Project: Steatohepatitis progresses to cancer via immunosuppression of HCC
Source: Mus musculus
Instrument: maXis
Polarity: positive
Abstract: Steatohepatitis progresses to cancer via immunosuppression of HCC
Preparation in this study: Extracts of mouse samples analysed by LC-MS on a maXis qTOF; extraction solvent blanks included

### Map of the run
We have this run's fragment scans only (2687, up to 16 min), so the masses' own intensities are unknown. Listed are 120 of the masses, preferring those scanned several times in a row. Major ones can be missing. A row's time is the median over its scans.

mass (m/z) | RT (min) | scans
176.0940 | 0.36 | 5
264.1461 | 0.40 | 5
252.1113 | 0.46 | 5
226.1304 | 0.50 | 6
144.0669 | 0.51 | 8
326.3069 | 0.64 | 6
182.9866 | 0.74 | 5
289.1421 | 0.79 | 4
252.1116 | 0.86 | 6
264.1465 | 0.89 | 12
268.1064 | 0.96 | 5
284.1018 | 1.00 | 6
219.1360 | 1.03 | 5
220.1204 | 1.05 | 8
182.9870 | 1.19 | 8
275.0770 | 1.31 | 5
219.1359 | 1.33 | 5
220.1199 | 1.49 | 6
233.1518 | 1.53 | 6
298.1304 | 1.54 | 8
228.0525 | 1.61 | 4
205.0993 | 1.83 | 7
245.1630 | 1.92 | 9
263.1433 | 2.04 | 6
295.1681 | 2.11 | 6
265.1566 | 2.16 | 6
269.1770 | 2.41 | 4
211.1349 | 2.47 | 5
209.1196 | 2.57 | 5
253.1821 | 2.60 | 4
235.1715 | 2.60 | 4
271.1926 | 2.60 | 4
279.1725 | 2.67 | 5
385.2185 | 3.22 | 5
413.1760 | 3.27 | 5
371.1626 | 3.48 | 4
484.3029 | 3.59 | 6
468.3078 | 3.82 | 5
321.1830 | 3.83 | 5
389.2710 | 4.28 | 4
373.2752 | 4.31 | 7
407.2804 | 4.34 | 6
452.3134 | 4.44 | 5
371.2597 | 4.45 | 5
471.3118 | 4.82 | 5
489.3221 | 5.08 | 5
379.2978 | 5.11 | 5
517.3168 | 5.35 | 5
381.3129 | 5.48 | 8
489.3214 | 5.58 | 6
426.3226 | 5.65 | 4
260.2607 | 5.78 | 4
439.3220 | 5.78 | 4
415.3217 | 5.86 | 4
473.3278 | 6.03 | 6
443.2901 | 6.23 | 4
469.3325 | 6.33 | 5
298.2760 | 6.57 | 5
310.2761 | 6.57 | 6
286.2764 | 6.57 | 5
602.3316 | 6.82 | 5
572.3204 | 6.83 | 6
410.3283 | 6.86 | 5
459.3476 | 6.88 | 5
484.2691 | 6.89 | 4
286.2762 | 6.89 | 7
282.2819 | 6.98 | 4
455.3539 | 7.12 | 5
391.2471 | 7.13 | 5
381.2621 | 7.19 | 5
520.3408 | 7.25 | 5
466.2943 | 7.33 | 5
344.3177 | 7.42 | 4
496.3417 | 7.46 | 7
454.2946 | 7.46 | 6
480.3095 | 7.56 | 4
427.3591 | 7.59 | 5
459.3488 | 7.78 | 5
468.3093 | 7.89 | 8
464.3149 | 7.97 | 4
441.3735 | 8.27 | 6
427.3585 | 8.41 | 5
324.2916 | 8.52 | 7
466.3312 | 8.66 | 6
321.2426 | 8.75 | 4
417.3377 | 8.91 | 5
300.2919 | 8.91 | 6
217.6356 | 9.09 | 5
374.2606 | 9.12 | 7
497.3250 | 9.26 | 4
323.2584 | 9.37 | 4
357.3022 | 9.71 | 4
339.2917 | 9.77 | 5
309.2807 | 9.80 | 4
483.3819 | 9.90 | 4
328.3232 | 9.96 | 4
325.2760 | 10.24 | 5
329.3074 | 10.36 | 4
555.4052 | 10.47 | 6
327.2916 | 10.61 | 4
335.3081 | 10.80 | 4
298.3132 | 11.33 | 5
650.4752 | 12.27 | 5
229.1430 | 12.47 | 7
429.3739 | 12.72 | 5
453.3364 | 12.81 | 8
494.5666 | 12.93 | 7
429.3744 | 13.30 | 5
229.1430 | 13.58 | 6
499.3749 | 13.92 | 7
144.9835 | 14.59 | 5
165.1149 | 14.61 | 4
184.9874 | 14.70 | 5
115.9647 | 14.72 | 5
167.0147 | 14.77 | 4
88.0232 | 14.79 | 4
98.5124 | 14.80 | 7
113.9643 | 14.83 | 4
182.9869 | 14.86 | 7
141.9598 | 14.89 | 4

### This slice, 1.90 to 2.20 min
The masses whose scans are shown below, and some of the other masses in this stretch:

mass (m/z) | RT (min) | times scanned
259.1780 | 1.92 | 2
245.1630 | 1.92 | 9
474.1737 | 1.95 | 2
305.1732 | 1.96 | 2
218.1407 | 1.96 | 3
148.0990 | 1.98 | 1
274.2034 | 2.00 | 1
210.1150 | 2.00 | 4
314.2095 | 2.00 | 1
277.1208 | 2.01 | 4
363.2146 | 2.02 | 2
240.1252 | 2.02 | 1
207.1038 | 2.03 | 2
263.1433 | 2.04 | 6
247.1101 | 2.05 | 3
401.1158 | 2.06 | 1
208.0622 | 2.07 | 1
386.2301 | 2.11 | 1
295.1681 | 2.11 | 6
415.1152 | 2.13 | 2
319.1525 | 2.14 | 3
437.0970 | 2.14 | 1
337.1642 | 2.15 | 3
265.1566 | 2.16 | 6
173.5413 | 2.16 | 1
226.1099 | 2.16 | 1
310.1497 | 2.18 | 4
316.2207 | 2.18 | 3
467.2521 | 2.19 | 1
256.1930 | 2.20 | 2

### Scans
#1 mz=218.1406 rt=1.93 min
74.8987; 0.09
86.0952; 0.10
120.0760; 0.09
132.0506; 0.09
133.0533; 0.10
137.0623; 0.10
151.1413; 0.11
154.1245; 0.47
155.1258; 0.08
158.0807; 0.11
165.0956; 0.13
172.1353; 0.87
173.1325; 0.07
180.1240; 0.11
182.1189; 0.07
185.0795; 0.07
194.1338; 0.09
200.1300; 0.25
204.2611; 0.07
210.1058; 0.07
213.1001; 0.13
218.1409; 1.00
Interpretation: Tentative composition C10H20NO4+. Class: Carboxylic acids and derivatives.
Fragment ions: 154.1245 C9H16NO+ (loss of CH2O2 + H2O); 158.0807 C7H12NO3+ (loss of C3H8O); 172.1353 C9H18NO2+ (loss of CH2O2); 180.1240 C7H18NO4+ (loss of C3H2); 182.1189 C10H16NO2+ (loss of 2 H2O); 200.1300 C10H18NO3+ (loss of H2O); 218.1409 precursor

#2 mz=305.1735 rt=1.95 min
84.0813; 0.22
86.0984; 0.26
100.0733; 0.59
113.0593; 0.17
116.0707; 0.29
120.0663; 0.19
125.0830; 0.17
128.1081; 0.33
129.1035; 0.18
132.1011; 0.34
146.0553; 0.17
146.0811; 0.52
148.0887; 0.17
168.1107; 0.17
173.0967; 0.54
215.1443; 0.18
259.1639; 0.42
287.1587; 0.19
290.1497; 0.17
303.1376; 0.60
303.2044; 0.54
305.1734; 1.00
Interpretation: Fragments with one fitting formula: 146.0811 C6H12NO3+, 120.0663 C4H10NO3+, 116.0707 C5H10NO2+, 84.0813 C5H10N+. Possible markers: 84.0813 (lysine or pipecolate immonium). No confident formula. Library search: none.

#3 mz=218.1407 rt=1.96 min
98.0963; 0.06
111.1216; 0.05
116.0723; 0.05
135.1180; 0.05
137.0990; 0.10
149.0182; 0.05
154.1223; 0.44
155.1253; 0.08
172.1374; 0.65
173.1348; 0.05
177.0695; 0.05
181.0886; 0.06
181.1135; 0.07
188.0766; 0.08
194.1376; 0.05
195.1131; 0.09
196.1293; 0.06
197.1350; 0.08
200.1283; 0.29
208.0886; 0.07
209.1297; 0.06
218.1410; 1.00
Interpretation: Tentative composition C10H20NO4+.

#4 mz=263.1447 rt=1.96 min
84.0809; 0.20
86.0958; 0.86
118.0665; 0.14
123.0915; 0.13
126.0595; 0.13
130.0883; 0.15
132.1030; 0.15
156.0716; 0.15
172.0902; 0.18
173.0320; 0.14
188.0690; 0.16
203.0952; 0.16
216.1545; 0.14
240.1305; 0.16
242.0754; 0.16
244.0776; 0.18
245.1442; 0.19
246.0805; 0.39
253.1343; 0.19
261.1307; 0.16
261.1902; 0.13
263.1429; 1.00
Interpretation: Ion formula C11H23N2O3S+; adduct and structure open. This scan alone may not settle the call.

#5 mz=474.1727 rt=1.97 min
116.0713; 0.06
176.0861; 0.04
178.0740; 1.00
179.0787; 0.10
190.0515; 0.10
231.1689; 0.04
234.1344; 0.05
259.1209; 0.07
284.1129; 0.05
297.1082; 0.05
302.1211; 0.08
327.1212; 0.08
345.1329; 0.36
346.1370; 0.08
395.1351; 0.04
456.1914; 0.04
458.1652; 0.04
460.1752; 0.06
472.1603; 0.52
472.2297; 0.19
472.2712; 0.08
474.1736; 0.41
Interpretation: Tentatively Folinic acid, Nc1nc(=O)c2c([nH]1)NCC(CNc1ccc(C(=O)NC(CCC(=O)O)C(=O)O)cc1)N2C=O (C20H23N7O7, [M+H]+). Class: Carboxylic acids and derivatives. This scan alone may not settle the call.
Structure candidates for C20H23N7O7 [M+H]+, most likely first: Folinic acid, Nc1nc(=O)c2c([nH]1)NCC(CNc1ccc(C(=O)NC(CCC(=O)O)C(=O)O)cc1)N2C=O 70%; CN1C(=O)c2nc(N)nc(=O)n2CC1CNc1ccc(C(=O)NC(CCC(=O)O)C(=O)O)cc1 4%; 10-Formyltetrahydrofolate, Nc1nc2c(c(=O)[nH]1)NC(CN(C=O)c1ccc(C(=O)NC(CCC(=O)O)C(=O)O)cc1)CN2 3%; other 23%
Fragment ions: 116.0713 C5H10NO2+; 178.0740 C7H8N5O+; 190.0515 C10H8NO3+; 302.1211 C9H16N7O5+; 345.1329 C15H17N6O4+; 474.1736 precursor

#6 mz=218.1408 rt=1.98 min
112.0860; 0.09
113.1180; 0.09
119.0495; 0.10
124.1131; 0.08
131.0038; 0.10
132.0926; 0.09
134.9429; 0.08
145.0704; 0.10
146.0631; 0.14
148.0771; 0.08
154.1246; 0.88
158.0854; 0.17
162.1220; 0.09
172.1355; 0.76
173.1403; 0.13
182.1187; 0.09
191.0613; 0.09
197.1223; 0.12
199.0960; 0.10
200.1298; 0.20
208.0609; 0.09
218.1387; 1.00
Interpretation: Ion formula C10H20NO4+; adduct and structure open. This scan alone may not settle the call.

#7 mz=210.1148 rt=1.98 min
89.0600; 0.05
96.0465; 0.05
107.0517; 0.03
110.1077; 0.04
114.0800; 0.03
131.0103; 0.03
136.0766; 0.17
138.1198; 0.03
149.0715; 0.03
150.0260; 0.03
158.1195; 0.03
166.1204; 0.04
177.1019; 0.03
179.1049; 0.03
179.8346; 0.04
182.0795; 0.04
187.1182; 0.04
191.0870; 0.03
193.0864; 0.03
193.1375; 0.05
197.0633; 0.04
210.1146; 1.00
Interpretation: Ion formula C11H16NO3+; adduct and structure open. This scan alone may not settle the call.

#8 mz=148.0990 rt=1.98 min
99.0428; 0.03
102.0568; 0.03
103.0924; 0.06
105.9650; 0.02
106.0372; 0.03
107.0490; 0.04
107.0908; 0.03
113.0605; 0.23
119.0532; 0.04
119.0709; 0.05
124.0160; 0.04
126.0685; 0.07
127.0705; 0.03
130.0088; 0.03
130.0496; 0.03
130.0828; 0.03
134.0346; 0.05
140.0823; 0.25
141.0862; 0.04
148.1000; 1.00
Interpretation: Losses from the precursor: C2H6O to 102.0568. Fragments with one fitting formula: 119.0709 C5H11O3+, 102.0568 C4H8NO2+. No confident formula. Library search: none.

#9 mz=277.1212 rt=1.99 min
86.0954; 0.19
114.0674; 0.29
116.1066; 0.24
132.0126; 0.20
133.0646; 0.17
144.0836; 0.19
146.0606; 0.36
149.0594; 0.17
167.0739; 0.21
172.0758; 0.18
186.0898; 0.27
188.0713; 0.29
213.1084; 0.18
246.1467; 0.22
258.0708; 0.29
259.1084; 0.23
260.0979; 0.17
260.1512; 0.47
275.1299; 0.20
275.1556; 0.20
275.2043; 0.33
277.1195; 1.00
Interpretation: Tentative composition C14H17N2O4+. This scan alone may not settle the call.

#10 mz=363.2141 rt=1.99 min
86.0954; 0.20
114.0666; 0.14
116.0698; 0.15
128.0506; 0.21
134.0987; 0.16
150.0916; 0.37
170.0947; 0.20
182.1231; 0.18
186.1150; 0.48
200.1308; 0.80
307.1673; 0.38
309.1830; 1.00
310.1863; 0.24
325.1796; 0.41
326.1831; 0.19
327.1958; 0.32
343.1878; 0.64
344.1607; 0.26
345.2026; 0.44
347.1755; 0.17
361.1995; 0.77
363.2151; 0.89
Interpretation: Likely formula C16H30N2O7 ([M+H]+, ion C16H31N2O7+). This scan alone may not settle the call.
Fragment ions: 86.0954 C5H12N+; 116.0698 C5H10NO2+; 128.0506 C9H6N+; 150.0916 C9H12NO+; 309.1830 C16H25N2O4+ (loss of 3 H2O); 345.2026 C16H29N2O6+ (loss of H2O); 363.2151 precursor

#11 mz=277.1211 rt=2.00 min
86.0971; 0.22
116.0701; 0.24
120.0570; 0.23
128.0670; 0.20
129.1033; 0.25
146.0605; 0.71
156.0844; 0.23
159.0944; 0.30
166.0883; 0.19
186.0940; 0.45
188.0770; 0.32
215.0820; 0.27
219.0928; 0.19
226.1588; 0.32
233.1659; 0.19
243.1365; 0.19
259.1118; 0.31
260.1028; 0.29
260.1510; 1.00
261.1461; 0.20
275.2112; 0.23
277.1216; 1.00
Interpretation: Tentative composition C14H17N2O4+. This scan alone may not settle the call.

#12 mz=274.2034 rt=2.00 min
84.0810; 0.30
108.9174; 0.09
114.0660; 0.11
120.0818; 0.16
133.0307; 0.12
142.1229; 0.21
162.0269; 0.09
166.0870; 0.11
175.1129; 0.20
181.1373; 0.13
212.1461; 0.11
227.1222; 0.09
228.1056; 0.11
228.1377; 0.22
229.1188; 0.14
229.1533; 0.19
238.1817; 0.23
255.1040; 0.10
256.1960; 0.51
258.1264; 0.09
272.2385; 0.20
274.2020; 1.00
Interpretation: Losses from the precursor: 2 H2O to 238.1817. Fragments with one fitting formula: 84.0810 C5H10N+. Possible markers: 84.0810 (lysine or pipecolate immonium). No confident formula. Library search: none.

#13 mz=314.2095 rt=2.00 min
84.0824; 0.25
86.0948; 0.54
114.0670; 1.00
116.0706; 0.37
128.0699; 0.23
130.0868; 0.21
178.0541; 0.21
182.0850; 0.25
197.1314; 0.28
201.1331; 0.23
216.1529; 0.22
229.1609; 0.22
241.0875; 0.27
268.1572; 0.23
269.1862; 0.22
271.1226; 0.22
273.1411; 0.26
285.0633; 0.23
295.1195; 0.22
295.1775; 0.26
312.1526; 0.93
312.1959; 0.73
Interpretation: Fragments with one fitting formula: 116.0706 C5H10NO2+, 84.0824 C5H10N+. Possible markers: 84.0824 (lysine or pipecolate immonium). No confident formula. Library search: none.

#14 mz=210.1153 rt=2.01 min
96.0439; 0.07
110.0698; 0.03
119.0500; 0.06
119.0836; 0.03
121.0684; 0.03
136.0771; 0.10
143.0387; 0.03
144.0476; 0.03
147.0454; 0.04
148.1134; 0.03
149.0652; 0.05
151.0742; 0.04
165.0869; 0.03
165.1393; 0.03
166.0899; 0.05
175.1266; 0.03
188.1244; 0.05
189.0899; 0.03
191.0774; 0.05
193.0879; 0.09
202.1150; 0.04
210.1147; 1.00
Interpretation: Losses from the precursor: NH3 to 193.0879. Fragments with one fitting formula: 148.1134 C10H14N+, 136.0771 C8H10NO+. Possible markers: 136.0771 (tyrosine immonium). No confident formula. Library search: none.

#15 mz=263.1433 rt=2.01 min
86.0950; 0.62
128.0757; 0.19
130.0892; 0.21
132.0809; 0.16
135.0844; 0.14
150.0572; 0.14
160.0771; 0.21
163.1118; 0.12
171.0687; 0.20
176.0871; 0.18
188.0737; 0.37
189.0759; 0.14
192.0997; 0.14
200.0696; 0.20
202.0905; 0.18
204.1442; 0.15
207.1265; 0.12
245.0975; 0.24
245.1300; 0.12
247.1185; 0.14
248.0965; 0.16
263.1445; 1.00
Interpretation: Ion formula C11H23N2O3S+; adduct and structure open. This scan alone may not settle the call.

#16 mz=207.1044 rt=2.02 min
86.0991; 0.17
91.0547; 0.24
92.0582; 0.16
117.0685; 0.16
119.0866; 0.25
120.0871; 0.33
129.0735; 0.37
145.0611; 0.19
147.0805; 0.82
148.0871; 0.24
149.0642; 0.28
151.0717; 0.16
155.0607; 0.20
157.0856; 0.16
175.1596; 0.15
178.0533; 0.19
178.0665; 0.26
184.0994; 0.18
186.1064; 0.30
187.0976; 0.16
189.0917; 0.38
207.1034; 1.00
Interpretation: Losses from the precursor: HF to 187.0976. Fragments with one fitting formula: 119.0866 C9H11+. No confident formula. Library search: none.

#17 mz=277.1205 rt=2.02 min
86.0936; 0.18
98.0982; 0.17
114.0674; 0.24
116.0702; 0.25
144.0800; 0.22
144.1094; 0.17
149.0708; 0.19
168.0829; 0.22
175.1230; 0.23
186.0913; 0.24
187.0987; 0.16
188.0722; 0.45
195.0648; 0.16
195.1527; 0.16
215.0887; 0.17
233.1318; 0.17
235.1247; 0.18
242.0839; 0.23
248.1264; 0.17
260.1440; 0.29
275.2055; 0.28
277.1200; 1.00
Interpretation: Tentative composition C14H17N2O4+. This scan alone may not settle the call.

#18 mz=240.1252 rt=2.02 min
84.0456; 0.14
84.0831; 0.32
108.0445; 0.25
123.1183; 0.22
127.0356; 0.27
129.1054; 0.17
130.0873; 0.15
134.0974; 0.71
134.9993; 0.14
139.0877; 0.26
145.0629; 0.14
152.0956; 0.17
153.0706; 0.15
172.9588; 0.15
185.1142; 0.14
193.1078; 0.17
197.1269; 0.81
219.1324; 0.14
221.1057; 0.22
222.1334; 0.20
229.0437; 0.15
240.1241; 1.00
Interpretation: Tentative composition C12H18NO4+. This scan alone may not settle the call. Some main peaks are unassigned, so the spectrum may be mixed.

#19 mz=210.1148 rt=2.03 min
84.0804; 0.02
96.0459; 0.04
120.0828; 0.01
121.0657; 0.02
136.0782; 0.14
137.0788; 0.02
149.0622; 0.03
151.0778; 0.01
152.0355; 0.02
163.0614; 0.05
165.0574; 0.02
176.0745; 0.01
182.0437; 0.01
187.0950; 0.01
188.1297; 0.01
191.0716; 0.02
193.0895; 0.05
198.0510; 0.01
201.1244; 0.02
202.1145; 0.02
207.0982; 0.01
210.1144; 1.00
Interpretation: Tentative composition C11H16NO3+.

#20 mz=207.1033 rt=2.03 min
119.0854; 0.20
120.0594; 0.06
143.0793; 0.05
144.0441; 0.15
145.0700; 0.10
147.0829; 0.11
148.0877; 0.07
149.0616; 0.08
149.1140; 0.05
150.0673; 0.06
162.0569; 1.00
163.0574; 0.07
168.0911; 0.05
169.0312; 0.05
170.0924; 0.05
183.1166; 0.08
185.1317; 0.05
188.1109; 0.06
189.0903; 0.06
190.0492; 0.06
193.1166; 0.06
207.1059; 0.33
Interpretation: Tentative composition C12H15O3+. This scan alone may not settle the call. Some main peaks are unassigned, so the spectrum may be mixed.

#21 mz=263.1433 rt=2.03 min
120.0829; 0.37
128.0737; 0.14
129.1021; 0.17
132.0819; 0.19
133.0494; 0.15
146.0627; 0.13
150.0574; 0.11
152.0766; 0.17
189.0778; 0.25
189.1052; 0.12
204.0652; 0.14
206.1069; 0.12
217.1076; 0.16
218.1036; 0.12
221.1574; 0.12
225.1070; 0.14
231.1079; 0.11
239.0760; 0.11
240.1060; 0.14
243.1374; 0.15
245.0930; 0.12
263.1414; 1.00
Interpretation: Ion formula C11H23N2O3S+; adduct and structure open. This scan alone may not settle the call.

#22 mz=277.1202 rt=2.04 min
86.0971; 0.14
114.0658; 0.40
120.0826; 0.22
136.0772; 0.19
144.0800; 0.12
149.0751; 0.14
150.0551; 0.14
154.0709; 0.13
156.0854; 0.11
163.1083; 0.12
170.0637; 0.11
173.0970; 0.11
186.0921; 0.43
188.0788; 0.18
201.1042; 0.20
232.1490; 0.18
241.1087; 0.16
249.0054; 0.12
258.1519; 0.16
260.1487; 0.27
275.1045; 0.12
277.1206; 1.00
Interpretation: Tentative composition C14H17N2O4+. This scan alone may not settle the call.

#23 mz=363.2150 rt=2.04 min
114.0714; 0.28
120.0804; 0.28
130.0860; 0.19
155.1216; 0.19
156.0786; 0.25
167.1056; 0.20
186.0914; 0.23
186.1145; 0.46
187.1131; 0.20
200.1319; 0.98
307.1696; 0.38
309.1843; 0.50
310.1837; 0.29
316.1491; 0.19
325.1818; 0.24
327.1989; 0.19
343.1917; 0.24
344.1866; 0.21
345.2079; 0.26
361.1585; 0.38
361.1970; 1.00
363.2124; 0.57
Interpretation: Tentative composition C16H31N2O7+. This scan alone may not settle the call.

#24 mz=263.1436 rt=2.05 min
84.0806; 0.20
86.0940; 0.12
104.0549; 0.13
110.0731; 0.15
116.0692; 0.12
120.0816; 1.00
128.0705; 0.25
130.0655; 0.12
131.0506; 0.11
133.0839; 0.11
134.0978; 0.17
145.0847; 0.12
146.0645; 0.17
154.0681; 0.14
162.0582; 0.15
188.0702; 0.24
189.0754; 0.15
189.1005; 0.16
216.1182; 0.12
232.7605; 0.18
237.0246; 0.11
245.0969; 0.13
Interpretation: Tentatively Leu-met, CSCCC(NC(=O)C(N)CC(C)C)C(=O)O or a related isomer (C11H22N2O3S, [M+H]+). Class: Carboxylic acids and derivatives. This scan alone may not settle the call.
Structure candidates for C11H22N2O3S [M+H]+, most likely first: Leu-met, CSCCC(NC(=O)C(N)CC(C)C)C(=O)O 23%; H-Ile-Met-OH, CCC(C)C(N)C(=O)NC(CCSC)C(=O)O 6%; other 71%
Fragment ions: 84.0806 C5H10N+; 120.0816 C8H10N+; 128.0705 C6H10NO2+; 130.0655 C9H8N+; 131.0506 C9H7O+; 134.0978 C9H12N+; 146.0645 C6H12NOS+; 154.0681 C8H12NS+; 162.0582 C6H12NO2S+

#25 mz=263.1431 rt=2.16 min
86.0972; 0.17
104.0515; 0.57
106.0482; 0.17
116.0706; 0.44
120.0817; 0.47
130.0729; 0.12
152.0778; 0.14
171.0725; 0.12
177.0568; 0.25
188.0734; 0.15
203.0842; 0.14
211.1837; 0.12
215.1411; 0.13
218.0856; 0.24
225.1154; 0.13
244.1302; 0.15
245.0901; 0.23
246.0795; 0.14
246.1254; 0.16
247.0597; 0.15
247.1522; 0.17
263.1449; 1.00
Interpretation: Ion formula C11H23N2O3S+; adduct and structure open. This scan alone may not settle the call.

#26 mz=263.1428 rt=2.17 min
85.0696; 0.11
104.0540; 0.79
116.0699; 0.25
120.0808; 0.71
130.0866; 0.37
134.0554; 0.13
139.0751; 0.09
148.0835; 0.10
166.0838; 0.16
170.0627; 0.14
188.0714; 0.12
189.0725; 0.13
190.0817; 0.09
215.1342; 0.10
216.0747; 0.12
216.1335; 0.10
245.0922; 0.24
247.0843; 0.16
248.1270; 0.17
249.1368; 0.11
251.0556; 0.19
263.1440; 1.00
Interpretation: Tentatively Leu-met, CSCCC(NC(=O)C(N)CC(C)C)C(=O)O or a related isomer (C11H22N2O3S, [M+H]+). Class: Carboxylic acids and derivatives. This scan alone may not settle the call.
Structure candidates for C11H22N2O3S [M+H]+, most likely first: Leu-met, CSCCC(NC(=O)C(N)CC(C)C)C(=O)O 23%; H-Ile-Met-OH, CCC(C)C(N)C(=O)NC(CCSC)C(=O)O 6%; other 71%
Fragment ions: 104.0540 C4H10NS+; 116.0699 C5H10NO2+; 120.0808 C8H10N+; 130.0866 C6H12NO2+; 139.0751 C8H11O2+; 170.0627 C8H12NOS+; 263.1440 precursor

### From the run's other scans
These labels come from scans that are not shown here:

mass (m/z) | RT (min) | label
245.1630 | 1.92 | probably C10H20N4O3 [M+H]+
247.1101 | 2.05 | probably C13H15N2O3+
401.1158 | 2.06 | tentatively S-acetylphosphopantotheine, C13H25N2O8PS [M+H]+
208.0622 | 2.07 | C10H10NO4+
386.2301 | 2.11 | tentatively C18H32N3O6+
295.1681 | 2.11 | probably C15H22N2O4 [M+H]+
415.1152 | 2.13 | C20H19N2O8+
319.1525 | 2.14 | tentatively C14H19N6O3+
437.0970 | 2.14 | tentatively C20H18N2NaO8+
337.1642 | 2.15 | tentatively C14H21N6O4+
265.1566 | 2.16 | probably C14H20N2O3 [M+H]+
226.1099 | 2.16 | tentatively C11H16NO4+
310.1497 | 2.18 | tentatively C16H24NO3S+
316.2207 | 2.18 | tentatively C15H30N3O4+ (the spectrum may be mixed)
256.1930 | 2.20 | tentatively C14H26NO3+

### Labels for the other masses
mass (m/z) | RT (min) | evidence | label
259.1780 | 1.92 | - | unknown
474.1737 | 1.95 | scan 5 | tentatively Folinic acid, C20H23N7O7 [M+H]+
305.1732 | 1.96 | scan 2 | unknown
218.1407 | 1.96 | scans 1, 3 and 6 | tentatively C10H20NO4+
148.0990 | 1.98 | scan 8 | unknown
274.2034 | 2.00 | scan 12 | unknown
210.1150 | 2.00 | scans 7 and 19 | probably C11H16NO3+
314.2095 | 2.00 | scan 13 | unknown
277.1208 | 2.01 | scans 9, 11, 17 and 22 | tentatively C14H17N2O4+
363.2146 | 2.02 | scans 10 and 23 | probably C16H30N2O7 [M+H]+
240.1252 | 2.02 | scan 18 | tentatively C12H18NO4+ (the spectrum may be mixed)
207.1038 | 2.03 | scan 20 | tentatively C12H15O3+ (the spectrum may be mixed)
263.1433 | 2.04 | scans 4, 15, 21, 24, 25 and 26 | tentatively Leu-met or an isomer, C11H22N2O3S [M+H]+
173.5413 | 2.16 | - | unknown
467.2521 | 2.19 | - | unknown